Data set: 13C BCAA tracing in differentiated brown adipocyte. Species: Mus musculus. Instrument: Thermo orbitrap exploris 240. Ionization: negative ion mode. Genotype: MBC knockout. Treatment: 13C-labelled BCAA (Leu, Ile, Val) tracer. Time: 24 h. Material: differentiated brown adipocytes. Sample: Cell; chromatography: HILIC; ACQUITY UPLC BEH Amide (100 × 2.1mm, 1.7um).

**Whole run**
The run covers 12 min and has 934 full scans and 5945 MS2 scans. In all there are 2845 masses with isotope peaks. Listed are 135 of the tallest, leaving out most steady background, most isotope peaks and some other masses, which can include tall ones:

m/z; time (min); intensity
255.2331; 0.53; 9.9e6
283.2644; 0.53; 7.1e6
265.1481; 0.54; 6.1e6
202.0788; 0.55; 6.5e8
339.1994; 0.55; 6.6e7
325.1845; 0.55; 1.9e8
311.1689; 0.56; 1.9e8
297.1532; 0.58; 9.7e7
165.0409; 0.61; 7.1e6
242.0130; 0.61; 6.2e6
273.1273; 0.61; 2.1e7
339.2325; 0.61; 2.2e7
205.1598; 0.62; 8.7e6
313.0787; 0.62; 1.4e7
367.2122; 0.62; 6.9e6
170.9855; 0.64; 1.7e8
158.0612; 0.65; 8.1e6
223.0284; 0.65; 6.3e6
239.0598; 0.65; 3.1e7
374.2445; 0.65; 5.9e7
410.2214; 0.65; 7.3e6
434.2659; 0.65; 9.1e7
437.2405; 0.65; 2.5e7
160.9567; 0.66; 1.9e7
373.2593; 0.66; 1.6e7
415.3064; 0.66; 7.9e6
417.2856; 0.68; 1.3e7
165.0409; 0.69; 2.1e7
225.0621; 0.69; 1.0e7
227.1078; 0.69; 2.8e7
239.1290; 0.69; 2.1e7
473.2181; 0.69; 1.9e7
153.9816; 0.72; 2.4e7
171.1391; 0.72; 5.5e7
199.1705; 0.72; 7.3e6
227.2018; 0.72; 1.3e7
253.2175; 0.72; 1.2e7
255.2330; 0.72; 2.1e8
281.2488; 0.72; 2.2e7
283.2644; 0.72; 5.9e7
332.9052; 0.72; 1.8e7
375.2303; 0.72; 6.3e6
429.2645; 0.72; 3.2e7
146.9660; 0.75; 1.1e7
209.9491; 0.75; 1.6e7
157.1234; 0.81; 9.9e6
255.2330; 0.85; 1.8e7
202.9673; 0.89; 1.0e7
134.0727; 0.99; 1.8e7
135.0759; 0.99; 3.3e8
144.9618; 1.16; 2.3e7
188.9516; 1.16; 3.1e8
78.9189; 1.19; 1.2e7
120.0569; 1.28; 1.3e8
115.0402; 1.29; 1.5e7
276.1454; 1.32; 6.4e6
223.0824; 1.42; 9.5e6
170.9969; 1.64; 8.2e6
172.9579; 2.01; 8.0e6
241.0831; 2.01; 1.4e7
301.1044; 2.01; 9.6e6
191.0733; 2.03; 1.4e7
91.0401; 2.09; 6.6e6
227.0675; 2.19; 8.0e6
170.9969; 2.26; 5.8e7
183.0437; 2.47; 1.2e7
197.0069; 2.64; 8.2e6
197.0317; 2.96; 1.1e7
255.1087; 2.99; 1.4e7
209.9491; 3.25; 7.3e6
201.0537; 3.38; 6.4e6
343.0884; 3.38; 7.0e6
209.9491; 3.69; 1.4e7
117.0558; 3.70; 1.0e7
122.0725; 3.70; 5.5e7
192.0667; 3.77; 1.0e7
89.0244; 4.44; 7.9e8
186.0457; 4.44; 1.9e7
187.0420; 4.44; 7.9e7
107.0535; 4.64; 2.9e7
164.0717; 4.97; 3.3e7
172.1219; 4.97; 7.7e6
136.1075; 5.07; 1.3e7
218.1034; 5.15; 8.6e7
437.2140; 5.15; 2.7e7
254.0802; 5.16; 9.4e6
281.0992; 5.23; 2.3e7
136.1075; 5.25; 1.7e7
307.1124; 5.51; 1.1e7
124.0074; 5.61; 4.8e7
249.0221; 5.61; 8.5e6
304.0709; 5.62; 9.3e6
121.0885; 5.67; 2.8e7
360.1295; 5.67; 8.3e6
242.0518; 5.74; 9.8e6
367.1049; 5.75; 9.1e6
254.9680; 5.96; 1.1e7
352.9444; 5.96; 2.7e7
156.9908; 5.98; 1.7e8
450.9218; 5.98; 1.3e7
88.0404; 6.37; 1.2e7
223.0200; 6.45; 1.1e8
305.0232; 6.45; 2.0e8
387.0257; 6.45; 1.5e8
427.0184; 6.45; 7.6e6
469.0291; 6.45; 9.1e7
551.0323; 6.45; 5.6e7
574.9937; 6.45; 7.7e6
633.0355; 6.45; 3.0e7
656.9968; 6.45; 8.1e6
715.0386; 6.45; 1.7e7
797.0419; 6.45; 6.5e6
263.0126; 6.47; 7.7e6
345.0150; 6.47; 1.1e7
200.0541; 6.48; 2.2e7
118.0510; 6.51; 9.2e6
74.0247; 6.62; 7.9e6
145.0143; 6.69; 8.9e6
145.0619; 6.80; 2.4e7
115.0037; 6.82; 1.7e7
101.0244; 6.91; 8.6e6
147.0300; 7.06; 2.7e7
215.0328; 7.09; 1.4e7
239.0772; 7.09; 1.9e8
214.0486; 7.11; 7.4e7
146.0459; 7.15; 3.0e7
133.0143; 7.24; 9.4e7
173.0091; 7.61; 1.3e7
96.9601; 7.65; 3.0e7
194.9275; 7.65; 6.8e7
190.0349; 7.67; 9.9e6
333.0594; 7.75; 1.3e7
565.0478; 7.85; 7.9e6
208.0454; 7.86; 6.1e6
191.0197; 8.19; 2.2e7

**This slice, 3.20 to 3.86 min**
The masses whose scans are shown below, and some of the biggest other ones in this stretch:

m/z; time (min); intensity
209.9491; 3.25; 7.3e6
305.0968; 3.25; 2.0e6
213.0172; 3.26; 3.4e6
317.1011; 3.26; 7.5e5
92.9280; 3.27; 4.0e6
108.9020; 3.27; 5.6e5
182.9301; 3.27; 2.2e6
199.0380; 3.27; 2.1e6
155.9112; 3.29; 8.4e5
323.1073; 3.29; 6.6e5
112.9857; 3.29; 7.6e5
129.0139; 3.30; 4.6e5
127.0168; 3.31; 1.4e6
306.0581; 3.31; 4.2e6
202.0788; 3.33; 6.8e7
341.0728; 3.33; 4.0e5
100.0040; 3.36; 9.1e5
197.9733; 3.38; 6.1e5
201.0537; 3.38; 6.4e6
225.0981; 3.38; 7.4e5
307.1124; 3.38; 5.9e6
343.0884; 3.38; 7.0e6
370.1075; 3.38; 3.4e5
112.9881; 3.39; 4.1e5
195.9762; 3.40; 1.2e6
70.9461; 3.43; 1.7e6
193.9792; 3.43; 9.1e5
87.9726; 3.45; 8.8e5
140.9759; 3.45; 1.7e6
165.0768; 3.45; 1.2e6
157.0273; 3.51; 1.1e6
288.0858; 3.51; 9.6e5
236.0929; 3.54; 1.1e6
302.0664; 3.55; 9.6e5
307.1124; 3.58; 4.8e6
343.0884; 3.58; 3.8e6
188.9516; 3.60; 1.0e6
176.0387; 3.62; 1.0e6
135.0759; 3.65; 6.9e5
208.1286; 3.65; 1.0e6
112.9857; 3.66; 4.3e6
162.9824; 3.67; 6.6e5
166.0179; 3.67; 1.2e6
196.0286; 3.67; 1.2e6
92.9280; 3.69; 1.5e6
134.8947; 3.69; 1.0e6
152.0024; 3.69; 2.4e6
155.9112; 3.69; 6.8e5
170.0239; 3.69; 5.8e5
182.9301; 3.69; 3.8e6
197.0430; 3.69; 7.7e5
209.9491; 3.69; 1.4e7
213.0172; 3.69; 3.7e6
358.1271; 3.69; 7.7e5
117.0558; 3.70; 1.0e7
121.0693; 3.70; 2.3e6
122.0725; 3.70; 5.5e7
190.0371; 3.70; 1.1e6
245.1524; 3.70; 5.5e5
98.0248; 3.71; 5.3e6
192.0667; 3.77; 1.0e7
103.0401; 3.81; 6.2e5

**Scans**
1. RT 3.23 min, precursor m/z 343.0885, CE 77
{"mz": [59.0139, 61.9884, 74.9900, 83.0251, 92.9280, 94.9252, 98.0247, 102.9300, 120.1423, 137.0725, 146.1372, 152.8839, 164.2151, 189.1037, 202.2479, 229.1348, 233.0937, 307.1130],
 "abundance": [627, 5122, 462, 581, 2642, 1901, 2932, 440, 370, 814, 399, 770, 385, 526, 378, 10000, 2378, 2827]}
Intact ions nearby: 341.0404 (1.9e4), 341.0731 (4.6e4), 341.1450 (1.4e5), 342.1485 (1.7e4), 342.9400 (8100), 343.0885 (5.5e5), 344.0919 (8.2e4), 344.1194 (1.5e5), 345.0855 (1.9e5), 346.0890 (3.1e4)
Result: Ion formula probably C15H20ClN2O3S-. Another ion of the same compound would help confirm this. Confidence 0.89.
Fragment ions: m/z 307.1130 C15H19N2O3S-; m/z 233.0937 C12H13N2O3-; m/z 229.1348 C14H17N2O-; m/z 189.1037 C11H13N2O-; m/z 137.0725 C7H9N2O-; m/z 98.0247 C4H4NO2-; m/z 83.0251 C3H3N2O-; m/z 59.0139 C2H3O2-

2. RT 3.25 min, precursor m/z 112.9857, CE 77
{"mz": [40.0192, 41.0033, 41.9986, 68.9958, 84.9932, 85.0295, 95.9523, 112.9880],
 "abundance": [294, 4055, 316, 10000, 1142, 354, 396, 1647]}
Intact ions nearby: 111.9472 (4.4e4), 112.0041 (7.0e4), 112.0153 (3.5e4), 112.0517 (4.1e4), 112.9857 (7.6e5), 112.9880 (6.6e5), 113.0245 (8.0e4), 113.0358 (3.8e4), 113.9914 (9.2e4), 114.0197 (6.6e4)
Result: Precursor loses CO2 to 68.9958. Fragments with one fitting formula: 41.0033 C2HO-. No formula scored well. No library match. The spectrum may be mixed.

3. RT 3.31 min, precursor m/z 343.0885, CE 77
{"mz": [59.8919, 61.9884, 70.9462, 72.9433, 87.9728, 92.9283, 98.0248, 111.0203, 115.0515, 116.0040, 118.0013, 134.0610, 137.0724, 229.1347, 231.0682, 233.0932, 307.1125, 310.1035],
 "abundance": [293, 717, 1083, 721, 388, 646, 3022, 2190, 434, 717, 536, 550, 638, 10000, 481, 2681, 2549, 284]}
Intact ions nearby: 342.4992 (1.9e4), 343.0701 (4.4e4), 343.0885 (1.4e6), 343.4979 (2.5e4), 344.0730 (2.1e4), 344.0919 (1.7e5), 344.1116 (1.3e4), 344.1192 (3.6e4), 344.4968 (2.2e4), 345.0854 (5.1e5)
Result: Likely benzylpenilloic acid, CC1(C)SC(CNC(=O)Cc2ccccc2)NC1C(=O)O (C15H20N2O3S, [M+Cl]-). Another ion of the same compound would help confirm this. Confidence 0.70.
Fragment ions: m/z 307.1125 C15H19N2O3S-; m/z 233.0932 C12H13N2O3-; m/z 229.1347 C14H17N2O-; m/z 137.0724 C7H9N2O-; m/z 134.0610 C8H8NO- from *NC(=O)Cc1ccccc1; m/z 115.0515 C4H7N2O2-; m/z 111.0203 C4H3N2O2-; m/z 98.0248 C4H4NO2-

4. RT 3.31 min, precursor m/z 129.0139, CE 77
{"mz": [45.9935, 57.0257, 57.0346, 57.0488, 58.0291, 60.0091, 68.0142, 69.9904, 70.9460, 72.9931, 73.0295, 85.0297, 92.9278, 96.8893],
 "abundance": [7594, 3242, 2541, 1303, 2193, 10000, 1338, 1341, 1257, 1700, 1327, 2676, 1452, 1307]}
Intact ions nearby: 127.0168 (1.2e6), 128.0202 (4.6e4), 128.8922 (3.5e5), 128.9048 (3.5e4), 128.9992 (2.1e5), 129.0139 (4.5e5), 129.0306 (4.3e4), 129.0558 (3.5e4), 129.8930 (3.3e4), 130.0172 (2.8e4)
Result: Fragments with one fitting formula: 68.0142 C3H2NO-. No formula scored well. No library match. The spectrum may be mixed.

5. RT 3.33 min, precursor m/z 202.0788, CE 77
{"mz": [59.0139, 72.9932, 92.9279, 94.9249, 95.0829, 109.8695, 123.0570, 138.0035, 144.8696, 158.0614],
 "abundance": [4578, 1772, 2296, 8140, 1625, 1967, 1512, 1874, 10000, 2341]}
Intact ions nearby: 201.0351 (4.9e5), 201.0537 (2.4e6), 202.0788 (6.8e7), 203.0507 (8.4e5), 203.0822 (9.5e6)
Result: No formula scored well. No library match.

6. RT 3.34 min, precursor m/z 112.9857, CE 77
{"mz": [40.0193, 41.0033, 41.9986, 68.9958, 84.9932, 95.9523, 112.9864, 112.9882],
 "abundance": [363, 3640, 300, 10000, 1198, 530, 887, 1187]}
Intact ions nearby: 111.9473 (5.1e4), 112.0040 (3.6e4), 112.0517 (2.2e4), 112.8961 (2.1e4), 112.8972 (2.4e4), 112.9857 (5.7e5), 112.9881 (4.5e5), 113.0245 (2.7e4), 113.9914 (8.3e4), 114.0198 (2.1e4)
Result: Precursor loses CO2 to 68.9958. Fragments with one fitting formula: 41.0033 C2HO-. No formula scored well. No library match.

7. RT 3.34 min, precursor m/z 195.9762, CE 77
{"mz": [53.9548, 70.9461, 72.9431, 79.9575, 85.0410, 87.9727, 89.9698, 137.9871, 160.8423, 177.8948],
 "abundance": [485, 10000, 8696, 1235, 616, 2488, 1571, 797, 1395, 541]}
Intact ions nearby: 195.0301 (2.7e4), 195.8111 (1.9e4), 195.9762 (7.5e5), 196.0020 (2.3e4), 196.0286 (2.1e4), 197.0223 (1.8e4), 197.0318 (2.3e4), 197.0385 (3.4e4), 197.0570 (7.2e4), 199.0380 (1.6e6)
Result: Reads as inorganic or metal-containing ion. Confidence 0.80.

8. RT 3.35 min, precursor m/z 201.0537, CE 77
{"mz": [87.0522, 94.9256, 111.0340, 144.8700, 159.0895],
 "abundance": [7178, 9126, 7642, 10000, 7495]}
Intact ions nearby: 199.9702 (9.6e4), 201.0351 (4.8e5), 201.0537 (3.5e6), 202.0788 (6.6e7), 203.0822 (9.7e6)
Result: Ion formula C6H14ClO5-; adduct and structure open. Another ion of the same compound would help confirm this. Much of the strong signal is not assigned to this ion.

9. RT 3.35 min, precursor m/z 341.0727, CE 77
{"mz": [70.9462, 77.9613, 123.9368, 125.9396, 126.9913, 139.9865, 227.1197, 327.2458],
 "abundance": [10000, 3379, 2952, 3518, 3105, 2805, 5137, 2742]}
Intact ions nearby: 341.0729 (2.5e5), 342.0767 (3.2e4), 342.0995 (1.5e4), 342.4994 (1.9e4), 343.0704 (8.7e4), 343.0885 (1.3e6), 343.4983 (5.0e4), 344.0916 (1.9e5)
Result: Reads as inorganic or metal-containing ion. Confidence 0.65.

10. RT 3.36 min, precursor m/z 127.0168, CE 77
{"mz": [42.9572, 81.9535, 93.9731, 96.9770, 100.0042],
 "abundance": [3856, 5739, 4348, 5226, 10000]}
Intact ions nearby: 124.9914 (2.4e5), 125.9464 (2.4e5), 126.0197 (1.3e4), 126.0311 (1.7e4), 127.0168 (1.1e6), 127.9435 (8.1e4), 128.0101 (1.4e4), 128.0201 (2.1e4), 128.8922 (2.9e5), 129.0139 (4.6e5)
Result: Reads as inorganic or metal-containing ion. Confidence 0.65.

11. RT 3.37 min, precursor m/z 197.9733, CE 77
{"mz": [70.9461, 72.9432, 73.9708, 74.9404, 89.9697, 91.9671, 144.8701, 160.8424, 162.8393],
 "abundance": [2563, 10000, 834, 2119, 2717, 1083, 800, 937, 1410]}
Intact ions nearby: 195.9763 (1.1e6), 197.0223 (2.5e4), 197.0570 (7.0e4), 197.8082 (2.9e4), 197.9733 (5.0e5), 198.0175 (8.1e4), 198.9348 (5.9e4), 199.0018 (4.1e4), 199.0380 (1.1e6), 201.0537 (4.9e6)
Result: Reads as inorganic or metal-containing ion. Confidence 0.80.

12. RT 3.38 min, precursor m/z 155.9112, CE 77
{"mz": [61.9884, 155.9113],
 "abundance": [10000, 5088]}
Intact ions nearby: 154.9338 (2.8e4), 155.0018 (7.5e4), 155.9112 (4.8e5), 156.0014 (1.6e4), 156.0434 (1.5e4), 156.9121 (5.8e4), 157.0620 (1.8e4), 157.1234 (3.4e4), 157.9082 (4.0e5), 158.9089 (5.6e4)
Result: Reads as inorganic or metal-containing ion. A better scan would help confirm this. Confidence 0.78.

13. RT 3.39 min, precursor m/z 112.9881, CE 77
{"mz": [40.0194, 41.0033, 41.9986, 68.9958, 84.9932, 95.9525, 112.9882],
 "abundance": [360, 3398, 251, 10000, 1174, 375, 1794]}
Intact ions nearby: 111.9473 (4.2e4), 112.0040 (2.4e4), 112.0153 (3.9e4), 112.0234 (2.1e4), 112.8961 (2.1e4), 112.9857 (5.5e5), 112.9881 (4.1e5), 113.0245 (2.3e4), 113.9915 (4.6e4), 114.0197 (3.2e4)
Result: Ion C4HO4-, likely [M-H]- of C4H2O4; structure open.

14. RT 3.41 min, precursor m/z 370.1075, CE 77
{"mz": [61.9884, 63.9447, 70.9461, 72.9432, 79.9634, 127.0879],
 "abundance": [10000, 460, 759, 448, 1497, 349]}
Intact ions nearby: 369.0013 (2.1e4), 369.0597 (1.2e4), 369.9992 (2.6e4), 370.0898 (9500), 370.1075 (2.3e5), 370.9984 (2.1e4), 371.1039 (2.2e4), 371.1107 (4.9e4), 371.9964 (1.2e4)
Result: Comes out with scan 3, and together they fit one molecule, C15H20N2O3S, as [M+Cl]- there and [M+NO3]- here. So this ion is probably C15H20N3O6S-.

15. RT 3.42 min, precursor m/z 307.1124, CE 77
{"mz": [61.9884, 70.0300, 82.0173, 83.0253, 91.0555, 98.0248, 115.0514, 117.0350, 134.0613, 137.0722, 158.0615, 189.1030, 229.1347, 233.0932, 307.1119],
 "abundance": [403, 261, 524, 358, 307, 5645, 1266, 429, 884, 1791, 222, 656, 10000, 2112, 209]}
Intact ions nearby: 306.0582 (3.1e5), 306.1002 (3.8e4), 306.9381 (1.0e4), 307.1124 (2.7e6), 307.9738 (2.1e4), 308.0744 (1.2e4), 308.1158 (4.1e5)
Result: Appears at about the same time as scan 3, and together they fit one molecule, C15H20N2O3S, as [M+Cl]- there and [M-H]- here. Likely benzylpenilloic acid, CC1(C)SC(CNC(=O)Cc2ccccc2)NC1C(=O)O (C15H20N2O3S, [M-H]-). Confidence 0.78.
Candidates for C15H20N2O3S [M-H]-, with the chance of each: 78% benzylpenilloic acid, CC1(C)SC(CNC(=O)Cc2ccccc2)NC1C(=O)O; 22% something else
Fragment ions: m/z 307.1119 C15H19N2O3S- (precursor); m/z 233.0932 C12H13N2O3-; m/z 229.1347 C14H17N2O-; m/z 189.1030 C11H13N2O-; m/z 137.0722 C7H9N2O-; m/z 134.0613 C8H8NO- from *NC(=O)Cc1ccccc1; m/z 117.0350 C8H5O- from *C(=O)Cc1ccccc1; m/z 115.0514 C4H7N2O2-; m/z 98.0248 C4H4NO2-

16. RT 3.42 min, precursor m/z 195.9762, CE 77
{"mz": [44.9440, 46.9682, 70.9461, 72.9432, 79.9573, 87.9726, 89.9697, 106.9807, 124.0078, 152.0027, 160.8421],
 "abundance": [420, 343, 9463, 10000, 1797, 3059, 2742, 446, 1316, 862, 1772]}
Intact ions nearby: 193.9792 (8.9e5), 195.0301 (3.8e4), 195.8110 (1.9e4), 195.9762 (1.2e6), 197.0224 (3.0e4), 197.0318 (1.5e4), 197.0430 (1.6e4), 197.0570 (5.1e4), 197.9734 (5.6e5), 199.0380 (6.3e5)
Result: Reads as inorganic or metal-containing ion. Confidence 0.80.

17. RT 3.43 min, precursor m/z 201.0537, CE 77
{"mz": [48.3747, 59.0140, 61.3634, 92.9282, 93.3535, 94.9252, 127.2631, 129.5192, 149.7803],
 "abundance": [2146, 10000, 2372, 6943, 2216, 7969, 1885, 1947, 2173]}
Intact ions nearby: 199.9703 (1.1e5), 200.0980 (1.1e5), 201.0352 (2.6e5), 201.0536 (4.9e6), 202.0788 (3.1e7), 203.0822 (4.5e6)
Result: Ion formula C6H14ClO5-; adduct and structure open. Another ion of the same compound would help confirm this. Much of the strong signal is not assigned to this ion.

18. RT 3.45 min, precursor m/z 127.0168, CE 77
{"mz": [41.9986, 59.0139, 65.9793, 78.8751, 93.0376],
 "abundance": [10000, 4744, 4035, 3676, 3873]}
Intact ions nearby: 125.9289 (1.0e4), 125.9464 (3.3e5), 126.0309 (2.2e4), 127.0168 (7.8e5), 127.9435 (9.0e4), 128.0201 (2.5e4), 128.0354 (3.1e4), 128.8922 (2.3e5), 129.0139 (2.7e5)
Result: Ion formula probably C3H8ClO3-.

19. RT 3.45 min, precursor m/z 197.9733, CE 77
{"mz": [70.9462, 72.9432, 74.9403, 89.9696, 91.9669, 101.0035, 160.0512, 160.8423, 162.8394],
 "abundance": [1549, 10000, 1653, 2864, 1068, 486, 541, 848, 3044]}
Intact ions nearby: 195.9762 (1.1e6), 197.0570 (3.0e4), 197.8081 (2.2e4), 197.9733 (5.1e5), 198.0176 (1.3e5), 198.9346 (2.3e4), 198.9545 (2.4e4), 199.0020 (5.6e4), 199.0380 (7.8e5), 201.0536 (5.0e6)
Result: Reads as inorganic or metal-containing ion. Confidence 0.80.

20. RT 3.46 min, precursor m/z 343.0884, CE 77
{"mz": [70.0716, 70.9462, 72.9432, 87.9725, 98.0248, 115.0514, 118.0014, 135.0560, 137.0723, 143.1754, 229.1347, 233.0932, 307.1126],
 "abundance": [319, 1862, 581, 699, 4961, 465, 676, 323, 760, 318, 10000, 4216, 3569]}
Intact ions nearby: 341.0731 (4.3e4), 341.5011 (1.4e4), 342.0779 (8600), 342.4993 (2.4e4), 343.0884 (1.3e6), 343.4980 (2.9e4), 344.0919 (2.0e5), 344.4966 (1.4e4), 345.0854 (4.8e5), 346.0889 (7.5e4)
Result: Likely benzylpenilloic acid, CC1(C)SC(CNC(=O)Cc2ccccc2)NC1C(=O)O (C15H20N2O3S, [M+Cl]-). Another ion of the same compound would help confirm this. Confidence 0.71.
Fragment ions: m/z 307.1126 C15H19N2O3S-; m/z 233.0932 C12H13N2O3-; m/z 229.1347 C14H17N2O-; m/z 137.0723 C7H9N2O-; m/z 115.0514 C4H7N2O2-; m/z 98.0248 C4H4NO2-

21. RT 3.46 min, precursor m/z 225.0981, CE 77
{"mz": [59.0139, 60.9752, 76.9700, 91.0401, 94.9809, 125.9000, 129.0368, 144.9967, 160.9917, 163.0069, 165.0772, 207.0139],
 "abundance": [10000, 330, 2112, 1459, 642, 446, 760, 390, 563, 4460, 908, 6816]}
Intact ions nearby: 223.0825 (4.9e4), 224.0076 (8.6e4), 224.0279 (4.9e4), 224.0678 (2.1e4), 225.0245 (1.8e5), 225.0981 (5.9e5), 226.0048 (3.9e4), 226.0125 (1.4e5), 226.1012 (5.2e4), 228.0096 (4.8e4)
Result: Ion C8H17O7-, likely [M+CH3COO]- of C6H14O5; structure open. Much of the strong signal is not assigned to this ion.

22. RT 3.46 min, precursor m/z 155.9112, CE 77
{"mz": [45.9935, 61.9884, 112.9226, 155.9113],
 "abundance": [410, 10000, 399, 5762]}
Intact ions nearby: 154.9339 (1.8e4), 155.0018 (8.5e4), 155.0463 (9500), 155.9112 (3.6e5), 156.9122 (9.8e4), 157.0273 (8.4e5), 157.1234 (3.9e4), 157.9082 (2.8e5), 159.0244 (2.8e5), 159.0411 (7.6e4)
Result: Reads as inorganic or metal-containing ion. A better scan would help confirm this. Confidence 0.78.

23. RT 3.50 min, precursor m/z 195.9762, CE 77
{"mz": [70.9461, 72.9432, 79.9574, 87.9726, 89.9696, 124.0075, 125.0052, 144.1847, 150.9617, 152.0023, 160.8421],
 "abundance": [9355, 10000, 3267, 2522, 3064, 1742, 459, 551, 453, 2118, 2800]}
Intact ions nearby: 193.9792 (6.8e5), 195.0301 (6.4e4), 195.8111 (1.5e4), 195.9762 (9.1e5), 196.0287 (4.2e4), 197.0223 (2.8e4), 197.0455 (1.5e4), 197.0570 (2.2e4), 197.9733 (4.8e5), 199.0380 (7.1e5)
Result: Reads as inorganic or metal-containing ion. Confidence 0.80.

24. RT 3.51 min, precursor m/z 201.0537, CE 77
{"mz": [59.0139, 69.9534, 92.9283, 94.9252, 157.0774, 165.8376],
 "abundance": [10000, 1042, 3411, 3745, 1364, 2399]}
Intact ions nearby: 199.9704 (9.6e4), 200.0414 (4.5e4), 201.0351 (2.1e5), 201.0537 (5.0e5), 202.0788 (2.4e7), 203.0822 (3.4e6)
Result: Elutes with scan 21, and the two masses fit one molecule, C6H14O5, as [M+CH3COO]- there and [M+Cl]- here. That would make the ion C6H14ClO5-.

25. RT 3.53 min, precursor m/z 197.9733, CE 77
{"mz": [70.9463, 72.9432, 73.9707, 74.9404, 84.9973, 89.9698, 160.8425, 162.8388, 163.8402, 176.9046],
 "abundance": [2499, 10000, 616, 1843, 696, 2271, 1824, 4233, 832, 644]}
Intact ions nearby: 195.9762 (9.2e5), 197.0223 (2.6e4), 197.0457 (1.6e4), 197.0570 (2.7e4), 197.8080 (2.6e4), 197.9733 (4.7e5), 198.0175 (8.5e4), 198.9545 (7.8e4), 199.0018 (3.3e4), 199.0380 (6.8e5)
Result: Reads as inorganic or metal-containing ion. Confidence 0.80.

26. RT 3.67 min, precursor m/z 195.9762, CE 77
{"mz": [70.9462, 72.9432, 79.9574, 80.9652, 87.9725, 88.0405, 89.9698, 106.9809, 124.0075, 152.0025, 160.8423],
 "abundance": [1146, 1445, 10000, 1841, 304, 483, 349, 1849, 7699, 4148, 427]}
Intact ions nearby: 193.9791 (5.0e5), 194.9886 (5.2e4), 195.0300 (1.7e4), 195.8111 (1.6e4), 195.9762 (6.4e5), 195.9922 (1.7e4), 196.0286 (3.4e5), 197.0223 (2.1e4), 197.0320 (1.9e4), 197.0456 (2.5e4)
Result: Reads as inorganic or metal-containing ion. Confidence 0.80.

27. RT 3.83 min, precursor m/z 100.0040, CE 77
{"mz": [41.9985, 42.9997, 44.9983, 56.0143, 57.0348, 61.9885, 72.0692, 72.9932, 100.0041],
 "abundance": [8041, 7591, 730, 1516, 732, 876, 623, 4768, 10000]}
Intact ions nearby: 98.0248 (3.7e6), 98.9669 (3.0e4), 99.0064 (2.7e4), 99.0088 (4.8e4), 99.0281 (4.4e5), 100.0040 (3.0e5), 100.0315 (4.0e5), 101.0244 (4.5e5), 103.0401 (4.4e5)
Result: Ion formula C3H2NO3-; adduct and structure open. Confidence 0.99.
Fragment ions: m/z 100.0041 C3H2NO3- (precursor); m/z 72.9932 C2HO3-; m/z 56.0143 C2H2NO-; m/z 44.9983 CHO2-; m/z 41.9985 CNO-

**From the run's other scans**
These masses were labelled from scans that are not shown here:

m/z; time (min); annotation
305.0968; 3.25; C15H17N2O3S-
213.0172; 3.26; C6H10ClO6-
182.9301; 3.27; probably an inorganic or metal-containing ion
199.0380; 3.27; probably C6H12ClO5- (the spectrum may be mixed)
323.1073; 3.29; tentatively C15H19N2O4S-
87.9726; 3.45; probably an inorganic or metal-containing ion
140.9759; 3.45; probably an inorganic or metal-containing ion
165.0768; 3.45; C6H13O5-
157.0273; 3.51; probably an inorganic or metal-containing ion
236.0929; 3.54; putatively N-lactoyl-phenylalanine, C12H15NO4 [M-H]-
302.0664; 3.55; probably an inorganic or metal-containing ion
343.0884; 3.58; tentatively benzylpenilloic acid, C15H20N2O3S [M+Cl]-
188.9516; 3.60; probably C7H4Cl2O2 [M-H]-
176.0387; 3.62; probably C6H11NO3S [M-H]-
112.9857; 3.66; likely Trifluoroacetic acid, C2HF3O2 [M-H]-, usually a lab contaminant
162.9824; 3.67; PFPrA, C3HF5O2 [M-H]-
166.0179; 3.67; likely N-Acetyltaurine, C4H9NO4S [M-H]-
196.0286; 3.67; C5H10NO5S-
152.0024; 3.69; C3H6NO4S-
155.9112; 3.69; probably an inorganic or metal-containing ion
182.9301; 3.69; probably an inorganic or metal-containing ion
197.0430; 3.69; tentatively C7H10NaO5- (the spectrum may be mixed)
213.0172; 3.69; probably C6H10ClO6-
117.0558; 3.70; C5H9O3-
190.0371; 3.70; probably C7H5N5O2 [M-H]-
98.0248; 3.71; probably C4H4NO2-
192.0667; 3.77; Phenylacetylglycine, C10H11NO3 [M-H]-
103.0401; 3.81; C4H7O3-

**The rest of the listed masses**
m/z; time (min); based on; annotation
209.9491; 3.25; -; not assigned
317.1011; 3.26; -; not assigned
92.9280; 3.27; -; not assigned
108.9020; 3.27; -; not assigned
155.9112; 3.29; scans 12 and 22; probably an inorganic or metal-containing ion
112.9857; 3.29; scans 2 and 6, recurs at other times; not assigned (perhaps background, or a peak's tail)
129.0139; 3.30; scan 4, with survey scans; probably an isotope peak of 127.0168
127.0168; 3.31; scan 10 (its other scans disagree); probably an inorganic or metal-containing ion
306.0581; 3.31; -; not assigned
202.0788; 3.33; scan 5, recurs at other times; not assigned (perhaps background, or a peak's tail)
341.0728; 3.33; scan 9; probably an inorganic or metal-containing ion
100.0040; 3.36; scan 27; C3H2NO3-
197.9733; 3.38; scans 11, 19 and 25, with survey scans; probably an isotope peak of 195.9762
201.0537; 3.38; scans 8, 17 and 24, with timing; probably [M+Cl]- of the molecule that gives 225.0981 (C6H14O5)
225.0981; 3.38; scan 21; probably C6H14O5 [M+CH3COO]- (the spectrum may be mixed)
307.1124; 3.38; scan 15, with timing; probably [M-H]- of the molecule that gives 343.0884 (likely benzylpenilloic acid)
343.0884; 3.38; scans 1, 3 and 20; likely benzylpenilloic acid, C15H20N2O3S [M+Cl]-
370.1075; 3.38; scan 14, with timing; probably [M+NO3]- of the molecule that gives 343.0884 (likely benzylpenilloic acid)
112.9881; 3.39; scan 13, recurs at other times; probably C4H2O4 [M-H]- (perhaps background, or a peak's tail)
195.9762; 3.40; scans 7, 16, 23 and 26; probably an inorganic or metal-containing ion
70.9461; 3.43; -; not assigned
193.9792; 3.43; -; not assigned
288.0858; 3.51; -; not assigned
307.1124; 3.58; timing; probably [M-H]- of the molecule that gives 343.0884 (tentatively benzylpenilloic acid)
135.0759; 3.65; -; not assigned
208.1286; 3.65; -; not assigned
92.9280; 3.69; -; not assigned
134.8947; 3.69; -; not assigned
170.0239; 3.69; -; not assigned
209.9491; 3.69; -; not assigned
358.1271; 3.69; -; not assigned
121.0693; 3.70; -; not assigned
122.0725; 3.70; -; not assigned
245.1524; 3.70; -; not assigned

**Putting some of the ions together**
- At 3.38 min, 3 masses probably come from one molecule, likely benzylpenilloic acid (C15H20N2O3S): 343.0884 [M+Cl]-, 307.1124 [M-H]- and 370.1075 [M+NO3]-.
- At 3.38 min, 2 masses probably come from one molecule, C6H14O5: 225.0981 [M+CH3COO]- and 201.0537 [M+Cl]-.
- At 3.58 min, 2 masses probably come from one molecule, tentatively benzylpenilloic acid (C15H20N2O3S): 343.0884 [M+Cl]- and 307.1124 [M-H]-.